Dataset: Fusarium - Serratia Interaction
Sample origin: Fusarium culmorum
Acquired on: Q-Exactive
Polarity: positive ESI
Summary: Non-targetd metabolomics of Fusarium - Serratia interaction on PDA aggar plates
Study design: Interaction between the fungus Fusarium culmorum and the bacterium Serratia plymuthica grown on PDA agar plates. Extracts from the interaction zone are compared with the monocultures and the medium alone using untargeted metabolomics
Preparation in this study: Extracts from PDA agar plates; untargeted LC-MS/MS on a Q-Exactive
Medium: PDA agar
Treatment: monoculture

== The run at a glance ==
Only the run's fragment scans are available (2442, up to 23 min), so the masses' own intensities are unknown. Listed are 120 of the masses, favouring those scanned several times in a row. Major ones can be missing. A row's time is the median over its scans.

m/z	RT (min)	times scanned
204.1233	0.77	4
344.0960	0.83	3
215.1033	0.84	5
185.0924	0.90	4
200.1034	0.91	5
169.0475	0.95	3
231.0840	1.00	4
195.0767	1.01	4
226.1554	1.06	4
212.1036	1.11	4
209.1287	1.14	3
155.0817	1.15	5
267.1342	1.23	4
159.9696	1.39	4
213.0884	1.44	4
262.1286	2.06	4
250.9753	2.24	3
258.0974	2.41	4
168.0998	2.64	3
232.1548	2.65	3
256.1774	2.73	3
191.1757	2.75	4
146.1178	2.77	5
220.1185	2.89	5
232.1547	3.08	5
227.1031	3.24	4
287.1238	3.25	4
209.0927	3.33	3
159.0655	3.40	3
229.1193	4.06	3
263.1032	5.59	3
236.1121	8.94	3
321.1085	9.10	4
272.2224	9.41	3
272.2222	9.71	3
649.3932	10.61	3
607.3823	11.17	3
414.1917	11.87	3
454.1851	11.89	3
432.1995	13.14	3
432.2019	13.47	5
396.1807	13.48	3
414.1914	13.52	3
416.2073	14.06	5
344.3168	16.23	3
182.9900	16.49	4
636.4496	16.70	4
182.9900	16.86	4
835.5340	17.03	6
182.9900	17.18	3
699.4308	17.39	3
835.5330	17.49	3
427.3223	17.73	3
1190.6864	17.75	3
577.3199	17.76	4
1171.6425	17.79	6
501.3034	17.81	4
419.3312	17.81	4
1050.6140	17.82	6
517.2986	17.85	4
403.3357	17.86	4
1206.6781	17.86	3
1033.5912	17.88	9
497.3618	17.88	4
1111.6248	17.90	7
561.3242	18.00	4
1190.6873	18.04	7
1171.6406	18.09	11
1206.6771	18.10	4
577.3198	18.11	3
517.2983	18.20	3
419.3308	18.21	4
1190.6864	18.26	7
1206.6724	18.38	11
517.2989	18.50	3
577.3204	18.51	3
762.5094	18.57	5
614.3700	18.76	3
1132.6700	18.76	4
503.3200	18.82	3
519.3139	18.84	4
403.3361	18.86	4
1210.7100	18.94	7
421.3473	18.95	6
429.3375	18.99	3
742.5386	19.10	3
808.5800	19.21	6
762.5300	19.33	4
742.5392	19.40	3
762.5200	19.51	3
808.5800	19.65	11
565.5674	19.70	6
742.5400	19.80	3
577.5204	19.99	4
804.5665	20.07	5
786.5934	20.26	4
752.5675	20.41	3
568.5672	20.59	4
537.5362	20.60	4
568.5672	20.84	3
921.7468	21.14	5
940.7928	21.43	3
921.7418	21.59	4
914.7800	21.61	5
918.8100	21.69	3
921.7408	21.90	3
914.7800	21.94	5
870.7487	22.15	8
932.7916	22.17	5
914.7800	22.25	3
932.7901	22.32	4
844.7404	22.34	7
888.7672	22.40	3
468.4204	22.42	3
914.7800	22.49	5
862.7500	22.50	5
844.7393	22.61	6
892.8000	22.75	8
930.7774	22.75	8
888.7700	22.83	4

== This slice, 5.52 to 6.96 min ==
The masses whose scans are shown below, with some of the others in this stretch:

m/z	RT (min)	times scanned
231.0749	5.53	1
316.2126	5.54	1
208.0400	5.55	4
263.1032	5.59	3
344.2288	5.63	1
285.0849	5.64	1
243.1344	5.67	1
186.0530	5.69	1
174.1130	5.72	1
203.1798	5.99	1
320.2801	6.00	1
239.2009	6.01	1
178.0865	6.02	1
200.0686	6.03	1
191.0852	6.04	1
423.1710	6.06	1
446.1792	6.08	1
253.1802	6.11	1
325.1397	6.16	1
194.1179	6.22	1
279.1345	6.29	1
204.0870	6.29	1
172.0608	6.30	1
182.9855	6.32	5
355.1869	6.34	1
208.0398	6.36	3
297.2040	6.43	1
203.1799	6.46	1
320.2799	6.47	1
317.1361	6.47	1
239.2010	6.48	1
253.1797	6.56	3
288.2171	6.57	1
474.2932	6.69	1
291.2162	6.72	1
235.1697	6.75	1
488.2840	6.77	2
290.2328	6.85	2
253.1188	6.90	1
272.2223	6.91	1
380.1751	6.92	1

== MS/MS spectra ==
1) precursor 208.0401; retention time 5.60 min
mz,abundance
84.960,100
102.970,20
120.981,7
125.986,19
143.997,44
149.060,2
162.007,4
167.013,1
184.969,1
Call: Likely calcium adduct ion: CaC7H10N3O2+.

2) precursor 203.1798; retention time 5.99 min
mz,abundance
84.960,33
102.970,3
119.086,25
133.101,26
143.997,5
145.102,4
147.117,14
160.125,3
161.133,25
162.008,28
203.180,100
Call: Ion formula C15H23+; adduct and structure open.
Peaks:
  m/z 119.086 C9H11+ (C6H12 lost)
  m/z 133.101 C10H13+ (C5H10 lost)
  m/z 145.102 C11H13+ (C4H10 lost)
  m/z 147.117 C11H15+ (C4H8 lost)
  m/z 160.125 C12H16+•
  m/z 161.133 C12H17+ (C3H6 lost)
  m/z 203.180 C15H23+ (precursor)

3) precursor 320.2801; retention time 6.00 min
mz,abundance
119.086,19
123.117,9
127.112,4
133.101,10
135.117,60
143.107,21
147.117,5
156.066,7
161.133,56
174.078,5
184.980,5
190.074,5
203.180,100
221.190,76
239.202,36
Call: Best ion formula, uncertain: C17H38NO4+.
Peaks:
  m/z 119.086 C9H11+
  m/z 123.117 C9H15+
  m/z 127.112 C8H15O+
  m/z 133.101 C10H13+
  m/z 135.117 C10H15+
  m/z 143.107 C8H15O2+
  m/z 147.117 C11H15+
  m/z 161.133 C12H17+
  m/z 203.180 C15H23+
  m/z 221.190 C15H25O+
  m/z 239.202 C15H27O2+

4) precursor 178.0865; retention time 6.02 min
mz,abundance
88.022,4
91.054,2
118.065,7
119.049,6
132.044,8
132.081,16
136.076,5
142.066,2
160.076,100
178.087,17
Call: C10H12NO2+; most likely C10H11NO2 as [M+H]+. No structure assigned.
Peaks:
  m/z 118.065 C8H8N+ (C2H4O2 lost)
  m/z 119.049 C8H7O+ (C2H5NO lost)
  m/z 132.044 C8H6NO+ (C2H6O lost)
  m/z 132.081 C9H10N+ (CH2O2 lost)
  m/z 136.076 C8H10NO+ (C2H2O lost)
  m/z 160.076 C10H10NO+ (H2O lost)
  m/z 178.087 C10H12NO2+ (precursor)
Candidates for C10H11NO2 [M+H]+, with the chance of each:
  3-(2-hydroxyethyl)-1,3-dihydroindol-2-one, O=C1Nc2ccccc2C1CCO, p=0.09
  3-hydroxy-1,3,4,5-tetrahydro-1-benzazepin-2-one, O=C1Nc2ccccc2CCC1O, p=0.08
  3a-Hydroxyfuroindoline, OC12CCOC1Nc1ccccc12, p=0.04
  CC1c2ccccc2NC(=O)C1O (in silico), p=0.03
  none of these, p=0.76

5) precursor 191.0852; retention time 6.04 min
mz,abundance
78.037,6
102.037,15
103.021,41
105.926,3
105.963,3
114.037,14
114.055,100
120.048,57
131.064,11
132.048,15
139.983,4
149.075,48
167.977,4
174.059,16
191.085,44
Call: Ion formula C7H15N2O2S+; adduct and structure open. Likely class: Carboxylic acids and derivatives.
Peaks:
  m/z 78.037 C2H8NS+ (C5H7NO2 lost)
  m/z 102.037 C4H8NS+ (C3H7NO2 lost)
  m/z 103.021 C4H7OS+ (C3H8N2O lost)
  m/z 114.037 C5H8NS+ (C2H7NO2 lost)
  m/z 114.055 C5H8NO2+ (C2H7NS lost)
  m/z 120.048 C4H10NOS+ (C3H5NO lost)
  m/z 131.064 C5H11N2S+ (C2H4O2 lost)
  m/z 132.048 C5H10NOS+ (C2H5NO lost)
  m/z 149.075 C5H13N2OS+ (C2H2O lost)
  m/z 174.059 C7H12NO2S+ (NH3 lost)
  m/z 191.085 C7H15N2O2S+ (precursor)

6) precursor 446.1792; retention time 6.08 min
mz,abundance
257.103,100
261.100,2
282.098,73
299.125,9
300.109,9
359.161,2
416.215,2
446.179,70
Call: [M+H]+ of C19H23N7O6, probably Tetrahydrofolic acid, Nc1nc2c(c(=O)[nH]1)NC(CNc1ccc(C(=O)NC(CCC(=O)O)C(=O)O)cc1)CN2. Likely class: Carboxylic acids and derivatives.
Peaks:
  m/z 300.109 C14H14N5O3+ (C5H10N2O3 lost)
  m/z 446.179 C19H24N7O6+ (precursor)
Candidates for C19H23N7O6 [M+H]+, with the chance of each:
  Tetrahydrofolic acid, Nc1nc2c(c(=O)[nH]1)NC(CNc1ccc(C(=O)NC(CCC(=O)O)C(=O)O)cc1)CN2, p=0.74
  none of these, p=0.26

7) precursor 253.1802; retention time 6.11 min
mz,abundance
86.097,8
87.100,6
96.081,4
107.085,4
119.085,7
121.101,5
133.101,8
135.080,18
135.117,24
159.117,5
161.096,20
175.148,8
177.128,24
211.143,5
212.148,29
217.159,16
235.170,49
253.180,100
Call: Neutral losses: H2O to 235.170, 2 H2O to 217.159. By mass alone: 135.117 C10H15+, 133.101 C10H13+, 121.101 C9H13+, 119.085 C9H11+, 107.085 C8H11+, 86.097 C5H12N+. Commonly read as 86.097 (leucine or isoleucine immonium), though other structures fit. No confident formula. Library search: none.

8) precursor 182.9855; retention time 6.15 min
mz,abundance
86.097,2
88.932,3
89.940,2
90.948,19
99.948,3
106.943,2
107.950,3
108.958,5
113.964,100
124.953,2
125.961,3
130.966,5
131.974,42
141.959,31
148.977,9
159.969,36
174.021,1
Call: Reads as inorganic or metal-containing ion.

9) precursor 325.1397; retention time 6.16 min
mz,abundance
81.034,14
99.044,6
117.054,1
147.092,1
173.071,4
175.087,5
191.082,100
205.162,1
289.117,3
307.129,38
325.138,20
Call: [M+H]+ of C15H20N2O6, probably Quinoxalinedione + 2Methyl +, Cc1cc2[nH]c(=O)c(=O)n(CC(O)C(O)C(O)CO)c2cc1C. Likely class: Diazanaphthalenes.
Peaks:
  m/z 81.034 C5H5O+
  m/z 99.044 C5H7O2+
  m/z 173.071 C10H9N2O+ (C5H12O5 lost)
  m/z 175.087 C10H11N2O+ (C5H10O5 lost)
  m/z 191.082 C10H11N2O2+ (*n1c(=O)c(=O)[nH]c2cc(C)c(C)cc21)
  m/z 307.129 C15H19N2O5+ (H2O lost)
  m/z 325.138 C15H21N2O6+ (precursor)
Candidates for C15H20N2O6 [M+H]+, with the chance of each:
  Quinoxalinedione + 2Methyl +, Cc1cc2[nH]c(=O)c(=O)n(CC(O)C(O)C(O)CO)c2cc1C, p=0.84
  none of these, p=0.16

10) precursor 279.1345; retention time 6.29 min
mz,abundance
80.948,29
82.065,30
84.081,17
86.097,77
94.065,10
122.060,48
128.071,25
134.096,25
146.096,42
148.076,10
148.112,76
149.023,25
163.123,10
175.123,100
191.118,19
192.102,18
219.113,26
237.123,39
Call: Best ion formula, uncertain: C14H19N2O4+.
Peaks:
  m/z 82.065 C5H8N+ (C9H11NO4 lost)
  m/z 84.081 C5H10N+ (C9H9NO4 lost)
  m/z 86.097 C5H12N+ (C9H7NO4 lost)
  m/z 94.065 C6H8N+ (C8H11NO4 lost)
  m/z 122.060 C7H8NO+ (C7H11NO3 lost)
  m/z 128.071 C6H10NO2+ (C8H9NO2 lost)
  m/z 134.096 C9H12N+ (C5H7NO4 lost)
  m/z 146.096 C10H12N+ (C4H7NO4 lost)
  m/z 148.076 C9H10NO+ (C5H9NO3 lost)
  m/z 148.112 C10H14N+ (C4H5NO4 lost)
  m/z 149.023 C8H5O3+ (C6H14N2O lost)
  m/z 163.123 C10H15N2+ (C4H4O4 lost)
  m/z 175.123 C11H15N2+ (C3H4O4 lost)
  m/z 191.118 C11H15N2O+ (C3H4O3 lost)
  m/z 192.102 C11H14NO2+ (C3H5NO2 lost)
  m/z 219.113 C12H15N2O2+ (C2H4O2 lost)
  m/z 237.123 C12H17N2O3+ (C2H2O lost)

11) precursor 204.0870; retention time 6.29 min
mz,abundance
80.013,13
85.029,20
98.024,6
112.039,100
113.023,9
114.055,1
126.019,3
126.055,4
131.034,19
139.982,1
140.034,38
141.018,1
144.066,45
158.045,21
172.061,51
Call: Ion formula C8H14NO5+; adduct and structure open.
Peaks:
  m/z 80.013 C4H2NO+
  m/z 85.029 C4H5O2+ (C4H9NO3 lost)
  m/z 98.024 C4H4NO2+ (C4H10O3 lost)
  m/z 112.039 C5H6NO2+ (C3H8O3 lost)
  m/z 113.023 C5H5O3+ (C3H9NO2 lost)
  m/z 126.055 C6H8NO2+ (C2H6O3 lost)
  m/z 131.034 C5H7O4+ (C3H7NO lost)
  m/z 140.034 C6H6NO3+
  m/z 144.066 C6H10NO3+ (C2H4O2 lost)
  m/z 158.045 C6H8NO4+ (C2H6O lost)
  m/z 172.061 C7H10NO4+ (CH4O lost)

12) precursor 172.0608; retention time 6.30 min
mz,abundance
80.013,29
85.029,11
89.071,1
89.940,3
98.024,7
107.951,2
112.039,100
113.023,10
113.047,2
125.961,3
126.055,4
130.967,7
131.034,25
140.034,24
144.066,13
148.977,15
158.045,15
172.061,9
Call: Ion formula C7H10NO4+; adduct and structure open. Likely class: Carboxylic acids and derivatives.
Peaks:
  m/z 80.013 C4H2NO+ (C3H8O3 lost)
  m/z 85.029 C4H5O2+ (C3H5NO2 lost)
  m/z 98.024 C4H4NO2+ (C3H6O2 lost)
  m/z 112.039 C5H6NO2+ (C2H4O2 lost)
  m/z 113.023 C5H5O3+ (C2H5NO lost)
  m/z 126.055 C6H8NO2+ (CH2O2 lost)
  m/z 131.034 C5H7O4+ (C2H3N lost)
  m/z 140.034 C6H6NO3+ (CH4O lost)
  m/z 144.066 C6H10NO3+ (CO lost)
  m/z 158.045 C6H8NO4+ (CH2 lost)
  m/z 172.061 C7H10NO4+ (precursor)

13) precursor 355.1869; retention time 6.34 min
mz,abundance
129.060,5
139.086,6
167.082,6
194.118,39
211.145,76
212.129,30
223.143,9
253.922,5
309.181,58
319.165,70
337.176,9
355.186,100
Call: C17H27N2O6+; most likely C17H26N2O6 as [M+H]+. No structure assigned.
Peaks:
  m/z 139.086 C7H11N2O+
  m/z 167.082 C8H11N2O2+ (C9H16O4 lost)
  m/z 194.118 C11H16NO2+ (C6H11NO4 lost)
  m/z 211.145 C11H19N2O2+ (C6H8O4 lost)
  m/z 212.129 C11H18NO3+ (C6H9NO3 lost)
  m/z 309.181 C16H25N2O4+ (CH2O2 lost)
  m/z 319.165 C17H23N2O4+ (2 H2O lost)
  m/z 337.176 C17H25N2O5+ (H2O lost)
  m/z 355.186 C17H27N2O6+ (precursor)
Candidates for C17H26N2O6 [M+H]+, with the chance of each:
  CC(C)CC1C(=O)N2CCCC2C2(O)OC(C(=O)O)(C(C)C)C(=O)N12, p=0.27
  none of these, p=0.73

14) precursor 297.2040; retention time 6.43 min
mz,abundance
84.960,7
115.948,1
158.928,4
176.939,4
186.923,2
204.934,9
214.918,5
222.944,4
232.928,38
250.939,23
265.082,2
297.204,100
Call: Reads as inorganic or metal-containing ion.

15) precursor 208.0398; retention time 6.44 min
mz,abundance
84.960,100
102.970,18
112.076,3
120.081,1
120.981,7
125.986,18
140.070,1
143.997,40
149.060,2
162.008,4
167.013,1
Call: Likely calcium adduct ion: CaC7H10N3O2+.

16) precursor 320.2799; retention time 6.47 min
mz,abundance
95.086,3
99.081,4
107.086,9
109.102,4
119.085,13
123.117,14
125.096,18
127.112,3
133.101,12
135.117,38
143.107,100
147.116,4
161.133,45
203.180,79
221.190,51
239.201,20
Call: Best ion formula, uncertain: C17H38NO4+.
Peaks:
  m/z 107.086 C8H11+
  m/z 119.085 C9H11+
  m/z 123.117 C9H15+
  m/z 125.096 C8H13O+
  m/z 133.101 C10H13+
  m/z 135.117 C10H15+
  m/z 143.107 C8H15O2+
  m/z 161.133 C12H17+
  m/z 203.180 C15H23+
  m/z 221.190 C15H25O+
  m/z 239.201 C15H27O2+

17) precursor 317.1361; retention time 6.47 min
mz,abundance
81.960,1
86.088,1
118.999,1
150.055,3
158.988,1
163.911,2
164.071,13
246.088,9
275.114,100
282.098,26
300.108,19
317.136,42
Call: Neutral losses: NH3 to 300.108, H2O + NH3 to 282.098. Formula candidates: C14H25N2O2S2+, score 0.29; C13H21N2O7+, score 0.19. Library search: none.

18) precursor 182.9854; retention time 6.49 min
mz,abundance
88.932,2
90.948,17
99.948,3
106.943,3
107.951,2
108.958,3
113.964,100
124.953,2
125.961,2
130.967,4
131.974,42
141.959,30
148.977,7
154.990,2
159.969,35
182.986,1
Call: Reads as inorganic or metal-containing ion.

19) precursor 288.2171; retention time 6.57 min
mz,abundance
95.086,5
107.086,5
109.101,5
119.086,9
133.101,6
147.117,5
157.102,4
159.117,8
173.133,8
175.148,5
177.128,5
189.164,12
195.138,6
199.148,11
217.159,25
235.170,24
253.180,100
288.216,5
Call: C15H30NO4+; most likely C15H26O4 as [M+NH4]+. No structure assigned. Likely class: Prenol lipids.
Peaks:
  m/z 95.086 C7H11+ (C8H19NO4 lost)
  m/z 107.086 C8H11+
  m/z 109.101 C8H13+ (C7H17NO4 lost)
  m/z 119.086 C9H11+
  m/z 133.101 C10H13+
  m/z 147.117 C11H15+
  m/z 157.102 C12H13+
  m/z 159.117 C12H15+
  m/z 173.133 C13H17+
  m/z 175.148 C13H19+
  m/z 177.128 C12H17O+
  m/z 189.164 C14H21+
  m/z 195.138 C12H19O2+
  m/z 199.148 C15H19+
  m/z 217.159 C15H21O+
  m/z 235.170 C15H23O2+ (2 H2O + NH3 lost)
  m/z 253.180 C15H25O3+ (H2O + NH3 lost)
  m/z 288.216 C15H30NO4+ (precursor)

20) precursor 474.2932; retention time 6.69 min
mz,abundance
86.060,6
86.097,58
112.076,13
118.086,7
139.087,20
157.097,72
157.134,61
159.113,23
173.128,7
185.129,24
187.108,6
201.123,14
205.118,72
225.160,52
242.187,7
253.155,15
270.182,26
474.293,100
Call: C21H40N5O7+; most likely C21H39N5O7 as [M+H]+. No structure assigned.
Peaks:
  m/z 86.060 C4H8NO+
  m/z 86.097 C5H12N+
  m/z 112.076 C6H10NO+
  m/z 118.086 C5H12NO2+
  m/z 139.087 C7H11N2O+
  m/z 157.097 C7H13N2O2+
  m/z 157.134 C8H17N2O+
  m/z 159.113 C7H15N2O2+
  m/z 173.128 C8H17N2O2+
  m/z 185.129 C9H17N2O2+
  m/z 187.108 C8H15N2O3+
  m/z 201.123 C9H17N2O3+
  m/z 205.118 C8H17N2O4+
  m/z 225.160 C12H21N2O2+
  m/z 242.187 C12H24N3O2+
  m/z 253.155 C13H21N2O3+
  m/z 270.182 C13H24N3O3+
  m/z 474.293 C21H40N5O7+ (precursor)

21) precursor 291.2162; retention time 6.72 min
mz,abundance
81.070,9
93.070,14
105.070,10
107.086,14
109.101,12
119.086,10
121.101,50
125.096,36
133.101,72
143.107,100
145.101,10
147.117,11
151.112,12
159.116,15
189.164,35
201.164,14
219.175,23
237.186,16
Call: C15H31O5+; most likely C15H30O5 as [M+H]+. No structure assigned.
Peaks:
  m/z 81.070 C6H9+
  m/z 93.070 C7H9+
  m/z 105.070 C8H9+
  m/z 107.086 C8H11+
  m/z 109.101 C8H13+
  m/z 119.086 C9H11+
  m/z 121.101 C9H13+
  m/z 125.096 C8H13O+
  m/z 133.101 C10H13+
  m/z 143.107 C8H15O2+ (C7H16O3 lost)
  m/z 145.101 C11H13+
  m/z 147.117 C11H15+
  m/z 151.112 C10H15O+
  m/z 159.116 C12H15+
  m/z 189.164 C14H21+
  m/z 201.164 C15H21+
  m/z 219.175 C15H23O+
  m/z 237.186 C15H25O2+ (3 H2O lost)

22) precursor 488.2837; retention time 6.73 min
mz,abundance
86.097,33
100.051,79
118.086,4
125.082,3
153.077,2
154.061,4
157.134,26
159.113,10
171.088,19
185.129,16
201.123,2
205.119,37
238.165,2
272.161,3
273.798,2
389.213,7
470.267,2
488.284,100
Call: By mass alone: 171.088 C6H11N4O2+, 159.113 C7H15N2O2+, 157.134 C8H17N2O+, 100.051 C3H6N3O+, 86.097 C5H12N+. Commonly read as 86.097 (leucine or isoleucine immonium), though other structures fit. No confident formula. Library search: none.

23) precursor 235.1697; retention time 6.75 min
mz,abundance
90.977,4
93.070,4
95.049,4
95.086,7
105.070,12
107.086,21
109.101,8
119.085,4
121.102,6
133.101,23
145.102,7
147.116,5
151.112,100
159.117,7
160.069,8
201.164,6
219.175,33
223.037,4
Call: Ion formula C15H23O2+; adduct and structure open.
Peaks:
  m/z 93.070 C7H9+ (C8H14O2 lost)
  m/z 95.049 C6H7O+ (C9H16O lost)
  m/z 95.086 C7H11+ (C8H12O2 lost)
  m/z 105.070 C8H9+ (C7H14O2 lost)
  m/z 107.086 C8H11+ (C7H12O2 lost)
  m/z 109.101 C8H13+ (C7H10O2 lost)
  m/z 119.085 C9H11+ (C6H12O2 lost)
  m/z 121.102 C9H13+ (C6H10O2 lost)
  m/z 133.101 C10H13+ (C5H10O2 lost)
  m/z 145.102 C11H13+ (C4H10O2 lost)
  m/z 147.116 C11H15+ (C4H8O2 lost)
  m/z 151.112 C10H15O+ (C5H8O lost)
  m/z 159.117 C12H15+ (C3H8O2 lost)

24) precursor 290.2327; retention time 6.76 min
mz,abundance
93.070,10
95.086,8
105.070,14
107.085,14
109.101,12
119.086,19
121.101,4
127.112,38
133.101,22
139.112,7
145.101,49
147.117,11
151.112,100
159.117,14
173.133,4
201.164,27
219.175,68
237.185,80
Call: C15H32NO4+; most likely C15H28O4 as [M+NH4]+. No structure assigned.
Peaks:
  m/z 93.070 C7H9+
  m/z 95.086 C7H11+
  m/z 105.070 C8H9+
  m/z 107.085 C8H11+
  m/z 109.101 C8H13+
  m/z 119.086 C9H11+
  m/z 127.112 C8H15O+ (C7H17NO3 lost)
  m/z 133.101 C10H13+
  m/z 139.112 C9H15O+
  m/z 145.101 C11H13+
  m/z 147.117 C11H15+
  m/z 151.112 C10H15O+
  m/z 159.117 C12H15+
  m/z 201.164 C15H21+
  m/z 219.175 C15H23O+
  m/z 237.185 C15H25O2+ (2 H2O + NH3 lost)

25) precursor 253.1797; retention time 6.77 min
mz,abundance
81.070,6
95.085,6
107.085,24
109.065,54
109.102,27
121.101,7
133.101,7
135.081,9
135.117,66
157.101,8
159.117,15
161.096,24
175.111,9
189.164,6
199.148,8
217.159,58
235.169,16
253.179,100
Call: C15H25O3+; most likely C15H24O3 as [M+H]+. No structure assigned.
Peaks:
  m/z 81.070 C6H9+ (C9H16O3 lost)
  m/z 95.085 C7H11+ (C8H14O3 lost)
  m/z 107.085 C8H11+ (C7H14O3 lost)
  m/z 109.065 C7H9O+ (C8H16O2 lost)
  m/z 109.102 C8H13+ (C7H12O3 lost)
  m/z 121.101 C9H13+ (C6H12O3 lost)
  m/z 133.101 C10H13+ (C5H12O3 lost)
  m/z 135.081 C9H11O+ (C6H14O2 lost)
  m/z 135.117 C10H15+ (C5H10O3 lost)
  m/z 157.101 C12H13+
  m/z 159.117 C12H15+
  m/z 175.111 C12H15O+
  m/z 189.164 C14H21+ (CH2O2 + H2O lost)
  m/z 199.148 C15H19+ (3 H2O lost)
  m/z 217.159 C15H21O+ (2 H2O lost)
  m/z 235.169 C15H23O2+ (H2O lost)
  m/z 253.179 C15H25O3+ (precursor)

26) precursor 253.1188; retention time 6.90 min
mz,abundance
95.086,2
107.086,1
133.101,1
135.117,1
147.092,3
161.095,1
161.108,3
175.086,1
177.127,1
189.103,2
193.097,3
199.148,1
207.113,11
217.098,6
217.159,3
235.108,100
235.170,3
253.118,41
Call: C12H17N2O4+; most likely C12H16N2O4 as [M+H]+. No structure assigned.
Peaks:
  m/z 207.113 C11H15N2O2+ (CH2O2 lost)
  m/z 217.098 C12H13N2O2+ (2 H2O lost)
  m/z 235.108 C12H15N2O3+ (H2O lost)
  m/z 253.118 C12H17N2O4+ (precursor)
Candidates for C12H16N2O4 [M+H]+, with the chance of each:
  3-ethyl-2,5-pyrazinedipropanoic acid, CCc1nc(CCC(=O)O)cnc1CCC(=O)O, p=0.17
  Cc1nc(CCC(=O)O)c(C)nc1CCC(=O)O, p=0.13
  OCC1Cc2nc3c(nc2CO1)C(CO)OCC3, p=0.05
  none of these, p=0.65

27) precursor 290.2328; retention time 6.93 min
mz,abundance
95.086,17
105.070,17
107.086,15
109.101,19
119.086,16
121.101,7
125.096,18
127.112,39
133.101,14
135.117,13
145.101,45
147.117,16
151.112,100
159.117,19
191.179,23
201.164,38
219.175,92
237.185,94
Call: C15H32NO4+; most likely C15H28O4 as [M+NH4]+. No structure assigned.
Peaks:
  m/z 95.086 C7H11+
  m/z 105.070 C8H9+
  m/z 107.086 C8H11+
  m/z 109.101 C8H13+
  m/z 119.086 C9H11+
  m/z 121.101 C9H13+
  m/z 125.096 C8H13O+
  m/z 127.112 C8H15O+ (C7H17NO3 lost)
  m/z 133.101 C10H13+
  m/z 135.117 C10H15+
  m/z 145.101 C11H13+
  m/z 147.117 C11H15+
  m/z 151.112 C10H15O+
  m/z 159.117 C12H15+
  m/z 191.179 C14H23+
  m/z 201.164 C15H21+
  m/z 219.175 C15H23O+
  m/z 237.185 C15H25O2+ (2 H2O + NH3 lost)

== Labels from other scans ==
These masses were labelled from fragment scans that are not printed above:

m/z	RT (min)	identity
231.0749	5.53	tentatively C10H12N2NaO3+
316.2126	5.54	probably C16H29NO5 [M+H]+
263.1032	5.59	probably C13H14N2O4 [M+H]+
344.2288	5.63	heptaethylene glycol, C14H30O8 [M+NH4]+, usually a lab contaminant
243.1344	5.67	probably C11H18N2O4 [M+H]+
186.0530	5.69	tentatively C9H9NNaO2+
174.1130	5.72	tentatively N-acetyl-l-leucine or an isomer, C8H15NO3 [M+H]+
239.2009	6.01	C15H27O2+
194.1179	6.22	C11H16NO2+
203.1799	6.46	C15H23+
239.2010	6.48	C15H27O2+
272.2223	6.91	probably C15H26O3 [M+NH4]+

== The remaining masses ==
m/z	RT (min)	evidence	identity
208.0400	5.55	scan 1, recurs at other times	probably a calcium adduct ion (perhaps background, or a peak's tail)
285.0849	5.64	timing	probably [M+Na]+ of the molecule that gives 263.1032 (C13H14N2O4)
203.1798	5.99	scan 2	C15H23+
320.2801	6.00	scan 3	tentatively C17H38NO4+
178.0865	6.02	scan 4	probably C10H11NO2 [M+H]+
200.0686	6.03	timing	probably [M+Na]+ of the molecule that gives 178.0865 (C10H11NO2)
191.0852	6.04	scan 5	C7H15N2O2S+
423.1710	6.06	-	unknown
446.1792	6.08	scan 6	likely Tetrahydrofolic acid, C19H23N7O6 [M+H]+
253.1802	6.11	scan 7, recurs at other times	unknown (perhaps background, or a peak's tail)
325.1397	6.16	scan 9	likely Quinoxalinedione + 2Methyl +, C15H20N2O6 [M+H]+
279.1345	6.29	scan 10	tentatively C14H19N2O4+
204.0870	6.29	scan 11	C8H14NO5+
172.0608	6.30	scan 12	C7H10NO4+
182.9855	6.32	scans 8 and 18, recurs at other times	probably an inorganic or metal-containing ion (perhaps background, or a peak's tail)
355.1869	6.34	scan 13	probably C17H26N2O6 [M+H]+
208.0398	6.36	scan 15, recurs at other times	probably a calcium adduct ion (perhaps background, or a peak's tail)
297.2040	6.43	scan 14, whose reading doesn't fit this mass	unknown
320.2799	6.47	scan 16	tentatively C17H38NO4+
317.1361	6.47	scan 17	unknown
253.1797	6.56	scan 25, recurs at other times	probably C15H24O3 [M+H]+ (perhaps background, or a peak's tail)
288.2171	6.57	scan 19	probably C15H26O4 [M+NH4]+
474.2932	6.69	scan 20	probably C21H39N5O7 [M+H]+
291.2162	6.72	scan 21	probably C15H30O5 [M+H]+
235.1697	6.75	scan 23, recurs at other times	C15H23O2+ (perhaps background, or a peak's tail)
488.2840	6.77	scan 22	unknown
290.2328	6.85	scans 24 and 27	probably C15H28O4 [M+NH4]+
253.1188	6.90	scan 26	probably C12H16N2O4 [M+H]+
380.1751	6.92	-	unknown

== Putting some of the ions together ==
- At 5.59 min, 2 masses probably come from one molecule, C13H14N2O4: 263.1032 [M+H]+ and 285.0849 [M+Na]+.
- At 6.02 min, 2 masses probably come from one molecule, C10H11NO2: 178.0865 [M+H]+ and 200.0686 [M+Na]+.